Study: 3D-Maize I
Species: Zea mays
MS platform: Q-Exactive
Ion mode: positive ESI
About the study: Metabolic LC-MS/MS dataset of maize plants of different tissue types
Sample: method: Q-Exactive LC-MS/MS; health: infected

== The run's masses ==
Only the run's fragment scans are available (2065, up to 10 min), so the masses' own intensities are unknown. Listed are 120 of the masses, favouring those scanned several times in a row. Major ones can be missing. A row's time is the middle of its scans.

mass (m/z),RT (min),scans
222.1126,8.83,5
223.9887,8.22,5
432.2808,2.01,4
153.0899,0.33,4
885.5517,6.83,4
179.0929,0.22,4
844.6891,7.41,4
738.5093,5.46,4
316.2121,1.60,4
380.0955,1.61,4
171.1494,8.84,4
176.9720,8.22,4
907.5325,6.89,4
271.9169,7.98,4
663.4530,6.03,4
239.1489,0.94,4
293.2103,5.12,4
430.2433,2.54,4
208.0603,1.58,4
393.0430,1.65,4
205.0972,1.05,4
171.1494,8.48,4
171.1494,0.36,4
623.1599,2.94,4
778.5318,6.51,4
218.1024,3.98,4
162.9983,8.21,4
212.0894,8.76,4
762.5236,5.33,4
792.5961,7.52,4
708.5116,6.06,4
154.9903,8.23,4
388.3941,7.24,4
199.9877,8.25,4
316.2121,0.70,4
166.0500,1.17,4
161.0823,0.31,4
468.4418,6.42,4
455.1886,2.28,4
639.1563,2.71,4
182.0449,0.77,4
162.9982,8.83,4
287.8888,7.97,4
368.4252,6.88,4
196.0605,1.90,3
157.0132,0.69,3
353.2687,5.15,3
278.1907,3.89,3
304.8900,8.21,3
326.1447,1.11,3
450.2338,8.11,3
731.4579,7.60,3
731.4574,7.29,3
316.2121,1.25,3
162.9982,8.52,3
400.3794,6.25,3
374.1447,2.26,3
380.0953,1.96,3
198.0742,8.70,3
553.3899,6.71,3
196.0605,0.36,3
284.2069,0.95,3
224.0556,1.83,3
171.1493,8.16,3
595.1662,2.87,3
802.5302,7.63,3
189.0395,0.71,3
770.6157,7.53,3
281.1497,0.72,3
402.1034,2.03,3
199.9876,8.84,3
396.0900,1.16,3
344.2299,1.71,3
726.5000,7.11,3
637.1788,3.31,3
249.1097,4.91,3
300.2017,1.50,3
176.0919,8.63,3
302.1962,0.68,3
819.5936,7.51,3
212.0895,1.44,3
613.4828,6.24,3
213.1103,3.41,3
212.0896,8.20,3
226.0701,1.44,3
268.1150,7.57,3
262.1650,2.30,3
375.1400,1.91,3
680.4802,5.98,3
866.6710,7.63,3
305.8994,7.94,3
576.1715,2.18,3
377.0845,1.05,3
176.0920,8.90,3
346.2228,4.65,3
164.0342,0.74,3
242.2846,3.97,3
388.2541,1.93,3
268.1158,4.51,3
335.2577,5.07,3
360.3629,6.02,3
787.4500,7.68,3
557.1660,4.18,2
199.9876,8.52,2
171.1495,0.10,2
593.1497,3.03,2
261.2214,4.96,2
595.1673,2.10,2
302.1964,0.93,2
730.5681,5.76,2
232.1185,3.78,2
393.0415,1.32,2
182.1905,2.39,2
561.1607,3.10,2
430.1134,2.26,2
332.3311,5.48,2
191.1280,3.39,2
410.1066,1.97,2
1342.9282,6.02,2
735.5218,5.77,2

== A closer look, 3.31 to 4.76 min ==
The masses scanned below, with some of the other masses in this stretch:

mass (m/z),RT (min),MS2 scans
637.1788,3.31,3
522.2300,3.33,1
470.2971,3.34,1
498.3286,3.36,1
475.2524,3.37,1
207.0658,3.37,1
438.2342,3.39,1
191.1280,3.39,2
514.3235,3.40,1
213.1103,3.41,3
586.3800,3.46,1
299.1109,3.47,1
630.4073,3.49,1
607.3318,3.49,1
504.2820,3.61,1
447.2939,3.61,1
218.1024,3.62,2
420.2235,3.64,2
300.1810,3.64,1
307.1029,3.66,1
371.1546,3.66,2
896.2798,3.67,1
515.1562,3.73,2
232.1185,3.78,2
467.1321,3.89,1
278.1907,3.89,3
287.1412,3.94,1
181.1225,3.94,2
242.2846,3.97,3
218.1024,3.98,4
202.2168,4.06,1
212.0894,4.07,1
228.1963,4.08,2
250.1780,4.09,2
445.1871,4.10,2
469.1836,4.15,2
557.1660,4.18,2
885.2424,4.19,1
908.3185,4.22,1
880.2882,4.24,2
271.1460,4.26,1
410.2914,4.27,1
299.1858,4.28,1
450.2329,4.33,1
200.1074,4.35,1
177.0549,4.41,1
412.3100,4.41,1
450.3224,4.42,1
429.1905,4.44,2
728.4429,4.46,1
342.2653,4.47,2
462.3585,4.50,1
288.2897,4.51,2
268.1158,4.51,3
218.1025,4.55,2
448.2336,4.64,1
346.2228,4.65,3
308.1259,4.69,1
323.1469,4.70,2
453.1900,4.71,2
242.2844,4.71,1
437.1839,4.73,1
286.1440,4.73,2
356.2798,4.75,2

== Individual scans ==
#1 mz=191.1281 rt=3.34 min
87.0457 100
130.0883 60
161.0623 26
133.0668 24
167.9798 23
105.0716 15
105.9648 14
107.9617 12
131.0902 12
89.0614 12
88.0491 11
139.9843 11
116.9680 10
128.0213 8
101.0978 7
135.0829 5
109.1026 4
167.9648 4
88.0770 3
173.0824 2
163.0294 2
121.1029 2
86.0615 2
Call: Likely formula C9H18O4 ([M+H]+, ion C9H19O4+). Much of the strong signal is not assigned to this ion.

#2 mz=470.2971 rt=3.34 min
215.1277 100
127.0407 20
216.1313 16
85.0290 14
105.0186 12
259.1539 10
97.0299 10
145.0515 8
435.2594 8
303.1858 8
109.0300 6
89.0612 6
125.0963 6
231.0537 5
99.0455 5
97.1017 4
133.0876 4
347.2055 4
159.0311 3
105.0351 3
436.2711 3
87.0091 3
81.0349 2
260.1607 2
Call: Likely formula C21H40O10 ([M+NH4]+, ion C21H44NO10+). A better scan would help confirm this.
Peak assignments:
435.2594 C21H39O9+
215.1277 C11H19O4+
125.0963 C8H13O+
105.0186 C3H5O4+
97.1017 C7H13+
85.0290 C4H5O2+
Candidates for C21H40O10 [M+NH4]+, with the chance of each:
O=C(O)CCCCCCCC(=O)OCCOCCOCCOCCOCCOCCO (in silico) (17%)
something else (83%)

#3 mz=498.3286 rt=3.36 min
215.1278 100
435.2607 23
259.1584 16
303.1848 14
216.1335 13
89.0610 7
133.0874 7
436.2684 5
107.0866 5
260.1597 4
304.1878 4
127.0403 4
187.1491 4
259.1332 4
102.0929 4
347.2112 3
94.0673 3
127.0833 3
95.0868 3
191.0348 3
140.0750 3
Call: Likely formula C23H44O10 ([M+NH4]+, ion C23H48NO10+).
Peak assignments:
435.2607 C21H39O9+
259.1584 C16H21NO2+•
215.1278 C11H19O4+
107.0866 C8H11+

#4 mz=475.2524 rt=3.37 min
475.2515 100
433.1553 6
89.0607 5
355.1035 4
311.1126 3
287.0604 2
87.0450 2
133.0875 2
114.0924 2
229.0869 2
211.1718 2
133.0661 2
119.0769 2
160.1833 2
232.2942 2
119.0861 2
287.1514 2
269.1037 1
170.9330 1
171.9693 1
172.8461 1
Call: Appears at about the same time as scan 2, and together they fit one molecule, C21H40O10, as [M+NH4]+ there and [M+Na]+ here. So this ion is probably C21H40NaO10+.

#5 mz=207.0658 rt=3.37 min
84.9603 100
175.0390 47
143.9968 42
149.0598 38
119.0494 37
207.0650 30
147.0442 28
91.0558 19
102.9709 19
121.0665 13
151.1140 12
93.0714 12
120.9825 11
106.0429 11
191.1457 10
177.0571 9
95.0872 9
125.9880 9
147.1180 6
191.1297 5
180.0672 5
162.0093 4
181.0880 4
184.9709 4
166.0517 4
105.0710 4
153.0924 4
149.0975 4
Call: Tentative composition C11H11O4+. Much of the strong signal is not assigned to this ion.

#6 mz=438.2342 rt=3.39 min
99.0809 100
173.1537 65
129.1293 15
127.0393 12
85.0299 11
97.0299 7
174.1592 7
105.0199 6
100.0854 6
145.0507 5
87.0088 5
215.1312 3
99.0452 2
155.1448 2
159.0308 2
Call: Low-mass fragments fit 127.0393 C6H7O3+, 99.0809 C6H11O+. Formula: undetermined. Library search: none.

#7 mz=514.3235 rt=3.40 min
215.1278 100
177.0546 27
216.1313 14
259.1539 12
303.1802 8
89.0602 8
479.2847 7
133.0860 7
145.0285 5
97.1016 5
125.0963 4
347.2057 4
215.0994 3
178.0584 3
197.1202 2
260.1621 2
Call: Likely formula C23H44O11 ([M+NH4]+, ion C23H48NO11+). A better scan would help confirm this.
Peak assignments:
479.2847 C23H43O10+
259.1539 C13H23O5+
215.1278 C11H19O4+
177.0546 C10H9O3+
145.0285 C9H5O2+
133.0860 C6H13O3+
125.0963 C8H13O+
97.1016 C7H13+
89.0602 C4H9O2+
Candidates for C23H44O11 [M+NH4]+, with the chance of each:
O=C(O)CCCCCCCC(=O)OCCOCCOCCOCCOCCOCCOCCO (in silico) (12%)
O=C(CCCCCCCC(=O)OCCOCCOCCOCCO)OCCOCCOCCO (in silico) (5%)
something else (83%)

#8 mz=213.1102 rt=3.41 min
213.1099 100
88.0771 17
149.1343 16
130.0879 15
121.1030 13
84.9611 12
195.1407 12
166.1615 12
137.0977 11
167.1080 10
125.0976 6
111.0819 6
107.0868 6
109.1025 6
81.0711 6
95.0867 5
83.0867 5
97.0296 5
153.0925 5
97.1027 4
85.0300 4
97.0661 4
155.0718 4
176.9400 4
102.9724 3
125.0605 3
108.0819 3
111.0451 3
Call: Elutes with scan 1, and together they fit one molecule, C9H18O4, as [M+H]+ there and [M+Na]+ here. So this ion is probably C9H18NaO4+.

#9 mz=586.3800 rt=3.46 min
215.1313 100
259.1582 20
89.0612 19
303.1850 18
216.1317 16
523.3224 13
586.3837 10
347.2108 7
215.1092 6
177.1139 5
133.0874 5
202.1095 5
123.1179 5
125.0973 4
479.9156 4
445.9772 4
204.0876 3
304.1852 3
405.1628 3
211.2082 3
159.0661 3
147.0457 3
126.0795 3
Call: Tentative composition C27H56NO12+. This spectrum alone may not be enough to confirm it.
Peak assignments:
586.3837 C27H56NO12+ (precursor)
303.1850 C18H25NO3+•
259.1582 C16H21NO2+•
215.1313 C14H17NO+•
125.0973 C8H13O+
123.1179 C9H15+

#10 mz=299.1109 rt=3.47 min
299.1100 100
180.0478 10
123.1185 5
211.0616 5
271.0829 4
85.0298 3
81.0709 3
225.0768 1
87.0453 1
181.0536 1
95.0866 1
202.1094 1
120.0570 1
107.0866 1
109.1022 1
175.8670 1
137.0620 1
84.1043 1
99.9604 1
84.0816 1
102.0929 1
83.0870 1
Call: Tentative composition C12H20NaO7+.

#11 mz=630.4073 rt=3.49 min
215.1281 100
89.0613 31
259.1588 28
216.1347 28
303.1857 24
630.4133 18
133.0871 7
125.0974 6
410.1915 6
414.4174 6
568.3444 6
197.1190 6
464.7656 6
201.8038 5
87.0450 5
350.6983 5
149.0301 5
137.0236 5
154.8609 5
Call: Low-mass fragments fit 133.0871 C6H13O3+, 87.0450 C4H7O2+. Formula: undetermined. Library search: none.

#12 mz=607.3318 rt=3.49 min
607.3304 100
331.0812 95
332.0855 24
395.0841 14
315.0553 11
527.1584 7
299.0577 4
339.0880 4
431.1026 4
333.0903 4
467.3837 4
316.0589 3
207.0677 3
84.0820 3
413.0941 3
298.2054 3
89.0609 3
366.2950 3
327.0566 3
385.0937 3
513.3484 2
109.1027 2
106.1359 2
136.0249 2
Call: Tentative composition C29H51O13+. Another ion of the same compound would help confirm this.
Peak assignments:
607.3304 C29H51O13+ (precursor)
395.0841 C14H19O13+
331.0812 C17H15O7+
315.0553 C9H15O12+

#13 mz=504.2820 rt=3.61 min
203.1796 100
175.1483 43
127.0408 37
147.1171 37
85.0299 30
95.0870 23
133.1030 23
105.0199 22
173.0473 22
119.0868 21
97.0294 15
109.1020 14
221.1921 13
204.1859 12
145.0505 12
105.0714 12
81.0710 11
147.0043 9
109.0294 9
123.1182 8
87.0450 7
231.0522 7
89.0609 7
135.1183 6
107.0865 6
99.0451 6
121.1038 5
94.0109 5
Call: Low-mass fragments fit 147.1171 C11H15+, 109.1020 C8H13+, 109.0294 C6H5O2+, 107.0865 C8H11+, 99.0451 C5H7O2+, 97.0294 C5H5O2+, 87.0450 C4H7O2+. Formula: undetermined. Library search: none.

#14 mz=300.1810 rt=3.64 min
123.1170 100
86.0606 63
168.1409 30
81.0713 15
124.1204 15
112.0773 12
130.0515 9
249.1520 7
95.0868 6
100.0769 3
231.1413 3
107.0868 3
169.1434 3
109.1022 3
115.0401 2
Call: Low-mass fragments fit 123.1170 C9H15+, 86.0606 C4H8NO+. Formula: undetermined. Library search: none.

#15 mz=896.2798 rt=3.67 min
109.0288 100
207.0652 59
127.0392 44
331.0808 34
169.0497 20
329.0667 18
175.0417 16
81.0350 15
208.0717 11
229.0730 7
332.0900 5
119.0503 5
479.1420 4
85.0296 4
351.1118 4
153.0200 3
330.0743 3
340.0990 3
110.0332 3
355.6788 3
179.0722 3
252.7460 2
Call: Low-mass fragments fit 127.0392 C6H7O3+, 109.0288 C6H5O2+. Formula: undetermined. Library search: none.

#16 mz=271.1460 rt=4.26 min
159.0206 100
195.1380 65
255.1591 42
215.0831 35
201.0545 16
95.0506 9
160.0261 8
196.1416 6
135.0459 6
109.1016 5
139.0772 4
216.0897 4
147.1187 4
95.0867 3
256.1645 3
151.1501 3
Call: Tentative composition C14H24O3P+. A better scan would help confirm this.
Peak assignments:
215.0831 C10H16O3P+
159.0206 C6H8O3P+
109.1016 C8H13+

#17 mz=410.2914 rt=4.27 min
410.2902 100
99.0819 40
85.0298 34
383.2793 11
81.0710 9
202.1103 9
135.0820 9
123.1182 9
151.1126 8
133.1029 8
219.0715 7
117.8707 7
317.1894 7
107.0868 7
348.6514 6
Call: Tentative composition C23H40NO5+.

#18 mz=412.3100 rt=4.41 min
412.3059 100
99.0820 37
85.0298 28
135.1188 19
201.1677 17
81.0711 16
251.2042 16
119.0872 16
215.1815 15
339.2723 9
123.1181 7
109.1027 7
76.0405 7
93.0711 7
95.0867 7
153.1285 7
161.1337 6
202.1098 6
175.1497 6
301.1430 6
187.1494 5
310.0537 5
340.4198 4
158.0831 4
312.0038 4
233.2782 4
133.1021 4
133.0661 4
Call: Low-mass fragments fit 153.1285 C10H17O+, 133.1021 C10H13+. Formula: undetermined. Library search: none.

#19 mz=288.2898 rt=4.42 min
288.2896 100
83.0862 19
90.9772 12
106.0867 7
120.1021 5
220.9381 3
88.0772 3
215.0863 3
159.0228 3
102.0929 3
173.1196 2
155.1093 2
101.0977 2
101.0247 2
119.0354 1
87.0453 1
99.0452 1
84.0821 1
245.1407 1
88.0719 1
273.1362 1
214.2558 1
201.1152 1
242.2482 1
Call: The ion is C17H38NO2+.

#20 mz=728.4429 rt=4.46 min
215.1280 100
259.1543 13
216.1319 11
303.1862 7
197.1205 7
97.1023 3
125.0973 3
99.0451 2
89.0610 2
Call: Likely formula C34H62O15 ([M+NH4]+, ion C34H66NO15+).
Peak assignments:
259.1543 C13H23O5+
215.1280 C11H19O4+
Candidates for C34H62O15 [M+NH4]+, with the chance of each:
O=C(O)CCCCCCCC(=O)OCCOCCOCCOCCOCCOCCOCCOCCOC(=O)CCCCCCCC(=O)O (in silico) (15%)
something else (85%)

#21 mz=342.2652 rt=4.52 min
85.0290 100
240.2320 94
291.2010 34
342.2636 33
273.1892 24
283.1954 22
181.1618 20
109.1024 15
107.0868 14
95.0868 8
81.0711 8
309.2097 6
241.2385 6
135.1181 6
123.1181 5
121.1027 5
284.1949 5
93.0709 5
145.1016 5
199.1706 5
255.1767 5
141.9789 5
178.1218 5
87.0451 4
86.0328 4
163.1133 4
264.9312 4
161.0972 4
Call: The ion is C19H36NO4+. A better scan would help confirm this.
Peak assignments:
342.2636 C19H36NO4+ (precursor)
240.2320 C15H30NO+
199.1706 C12H23O2+
161.0972 C11H13O+
145.1016 C11H13+
135.1181 C10H15+
123.1181 C9H15+
109.1024 C8H13+
93.0709 C7H9+
87.0451 C4H7O2+
85.0290 C4H5O2+

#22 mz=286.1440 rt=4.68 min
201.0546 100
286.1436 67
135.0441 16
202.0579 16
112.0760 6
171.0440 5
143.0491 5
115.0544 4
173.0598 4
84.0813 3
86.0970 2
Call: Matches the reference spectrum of Piperine. Formula C17H19NO3, ion [M+H]+, structure C(=CC=CC(=O)N1CCCCC1)c1ccc2c(c1)OCO2. (Alkaloids and derivatives).
Peak assignments:
286.1436 C17H20NO3+ (precursor)
201.0546 C12H9O3+
173.0598 C11H9O2+
171.0440 C11H7O2+
143.0491 C10H7O+
135.0441 C8H7O2+
115.0544 C9H7+
112.0760 C6H10NO+
86.0970 C5H12N+
84.0813 C5H10N+ tetrahydropyridinium (piperidine type)

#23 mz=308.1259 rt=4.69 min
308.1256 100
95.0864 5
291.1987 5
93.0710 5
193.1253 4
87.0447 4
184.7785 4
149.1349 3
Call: Appears at about the same time as scan 22, and together they fit one molecule, C17H19NO3, as [M+H]+ there and [M+Na]+ here. So this ion is probably C17H19NNaO3+.

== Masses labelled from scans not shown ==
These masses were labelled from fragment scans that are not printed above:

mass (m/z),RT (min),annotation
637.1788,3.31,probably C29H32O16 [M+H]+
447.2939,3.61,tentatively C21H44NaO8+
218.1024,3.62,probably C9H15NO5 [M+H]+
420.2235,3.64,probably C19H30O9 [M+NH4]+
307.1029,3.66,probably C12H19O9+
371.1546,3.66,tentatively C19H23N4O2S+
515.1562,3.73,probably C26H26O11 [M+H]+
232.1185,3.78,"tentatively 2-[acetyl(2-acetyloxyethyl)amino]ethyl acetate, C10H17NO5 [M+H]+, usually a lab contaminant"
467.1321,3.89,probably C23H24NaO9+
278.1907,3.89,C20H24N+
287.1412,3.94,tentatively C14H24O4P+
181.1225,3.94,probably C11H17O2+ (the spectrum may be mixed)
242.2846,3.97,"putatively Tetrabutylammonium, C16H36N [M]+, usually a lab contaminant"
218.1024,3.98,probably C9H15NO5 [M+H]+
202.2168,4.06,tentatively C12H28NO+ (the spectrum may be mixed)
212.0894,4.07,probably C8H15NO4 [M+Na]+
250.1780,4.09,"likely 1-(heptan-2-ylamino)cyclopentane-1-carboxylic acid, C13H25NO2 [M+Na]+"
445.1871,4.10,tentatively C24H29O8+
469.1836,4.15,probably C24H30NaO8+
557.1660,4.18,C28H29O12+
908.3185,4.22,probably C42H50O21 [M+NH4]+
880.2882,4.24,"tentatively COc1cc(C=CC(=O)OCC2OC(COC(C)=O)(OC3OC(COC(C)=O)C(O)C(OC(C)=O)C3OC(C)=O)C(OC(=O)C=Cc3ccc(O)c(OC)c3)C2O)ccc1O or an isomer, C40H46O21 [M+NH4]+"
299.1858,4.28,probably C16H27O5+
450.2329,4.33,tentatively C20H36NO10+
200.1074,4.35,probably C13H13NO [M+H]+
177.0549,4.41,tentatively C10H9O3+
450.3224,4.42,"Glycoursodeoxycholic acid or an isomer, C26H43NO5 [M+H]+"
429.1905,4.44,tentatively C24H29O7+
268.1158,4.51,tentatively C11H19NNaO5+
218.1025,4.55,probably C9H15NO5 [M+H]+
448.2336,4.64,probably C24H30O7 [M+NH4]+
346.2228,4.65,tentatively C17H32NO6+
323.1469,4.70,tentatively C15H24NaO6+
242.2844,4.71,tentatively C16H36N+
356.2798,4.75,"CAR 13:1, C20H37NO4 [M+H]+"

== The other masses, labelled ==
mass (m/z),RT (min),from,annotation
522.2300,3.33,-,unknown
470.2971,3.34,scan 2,"probably C21H40O10 [M+NH4]+, in a PEG-type series, so probably a contaminant"
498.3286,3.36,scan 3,probably C23H44O10 [M+NH4]+
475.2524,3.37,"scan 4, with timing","probably [M+Na]+ of the molecule that gives 470.2971 (C21H40O10), in a PEG-type series, so probably a contaminant"
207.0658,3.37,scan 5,tentatively C11H11O4+ (the spectrum may be mixed)
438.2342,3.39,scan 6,unknown
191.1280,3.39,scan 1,probably C9H18O4 [M+H]+ (the spectrum may be mixed)
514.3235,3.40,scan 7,"probably C23H44O11 [M+NH4]+, in a PEG-type series, so probably a contaminant"
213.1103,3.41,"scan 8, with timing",probably [M+Na]+ of the molecule that gives 191.1280 (C9H18O4)
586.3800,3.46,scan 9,tentatively C27H56NO12+
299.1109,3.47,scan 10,tentatively C12H20NaO7+
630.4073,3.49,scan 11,unknown
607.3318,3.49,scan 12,tentatively C29H51O13+
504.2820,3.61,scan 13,unknown
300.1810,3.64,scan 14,unknown
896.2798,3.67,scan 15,unknown
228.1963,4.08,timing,probably [M+H]+ of the molecule that gives 250.1780 (C13H25NO2)
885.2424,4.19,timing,probably [M+Na]+ of the molecule that gives 880.2882 (C40H46O21)
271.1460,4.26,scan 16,tentatively C14H24O3P+
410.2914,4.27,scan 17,tentatively C23H40NO5+
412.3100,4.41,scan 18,unknown
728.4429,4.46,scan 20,probably C34H62O15 [M+NH4]+
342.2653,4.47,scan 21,probably C19H36NO4+
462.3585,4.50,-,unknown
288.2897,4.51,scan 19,probably C17H38NO2+
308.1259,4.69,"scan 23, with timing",probably [M+Na]+ of the molecule that gives 286.1440 (putatively Piperine)
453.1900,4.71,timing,probably [M+Na]+ of the molecule that gives 448.2336 (C24H30O7)
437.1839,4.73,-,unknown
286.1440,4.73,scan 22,"putatively Piperine, C17H19NO3 [M+H]+"

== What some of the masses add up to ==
- At 3.34 min, 2 masses probably come from one molecule, C21H40O10, in a PEG-type series, so probably a contaminant: 470.2971 [M+NH4]+ and 475.2524 [M+Na]+.
- At 3.39 min, 2 masses probably come from one molecule, C9H18O4: 191.1280 [M+H]+ and 213.1103 [M+Na]+.
- At 4.09 min, 2 masses probably come from one molecule, likely 1-(heptan-2-ylamino)cyclopentane-1-carboxylic acid (C13H25NO2): 250.1780 [M+Na]+ and 228.1963 [M+H]+.
- At 4.24 min, 2 masses probably come from one molecule, tentatively COc1cc(C=CC(=O)OCC2OC(COC(C)=O)(OC3OC(COC(C)=O)C(O)C(OC(C)=O)C3OC(C)=O)C(OC(=O)C=Cc3ccc(O)c(OC)c3)C2O)ccc1O or an isomer (C40H46O21): 880.2882 [M+NH4]+ and 885.2424 [M+Na]+.
- At 4.64 min, 2 masses probably come from one molecule, C24H30O7: 448.2336 [M+NH4]+ and 453.1900 [M+Na]+.
- At 4.73 min, 2 masses probably come from one molecule, putatively Piperine (C17H19NO3): 286.1440 [M+H]+ and 308.1259 [M+Na]+.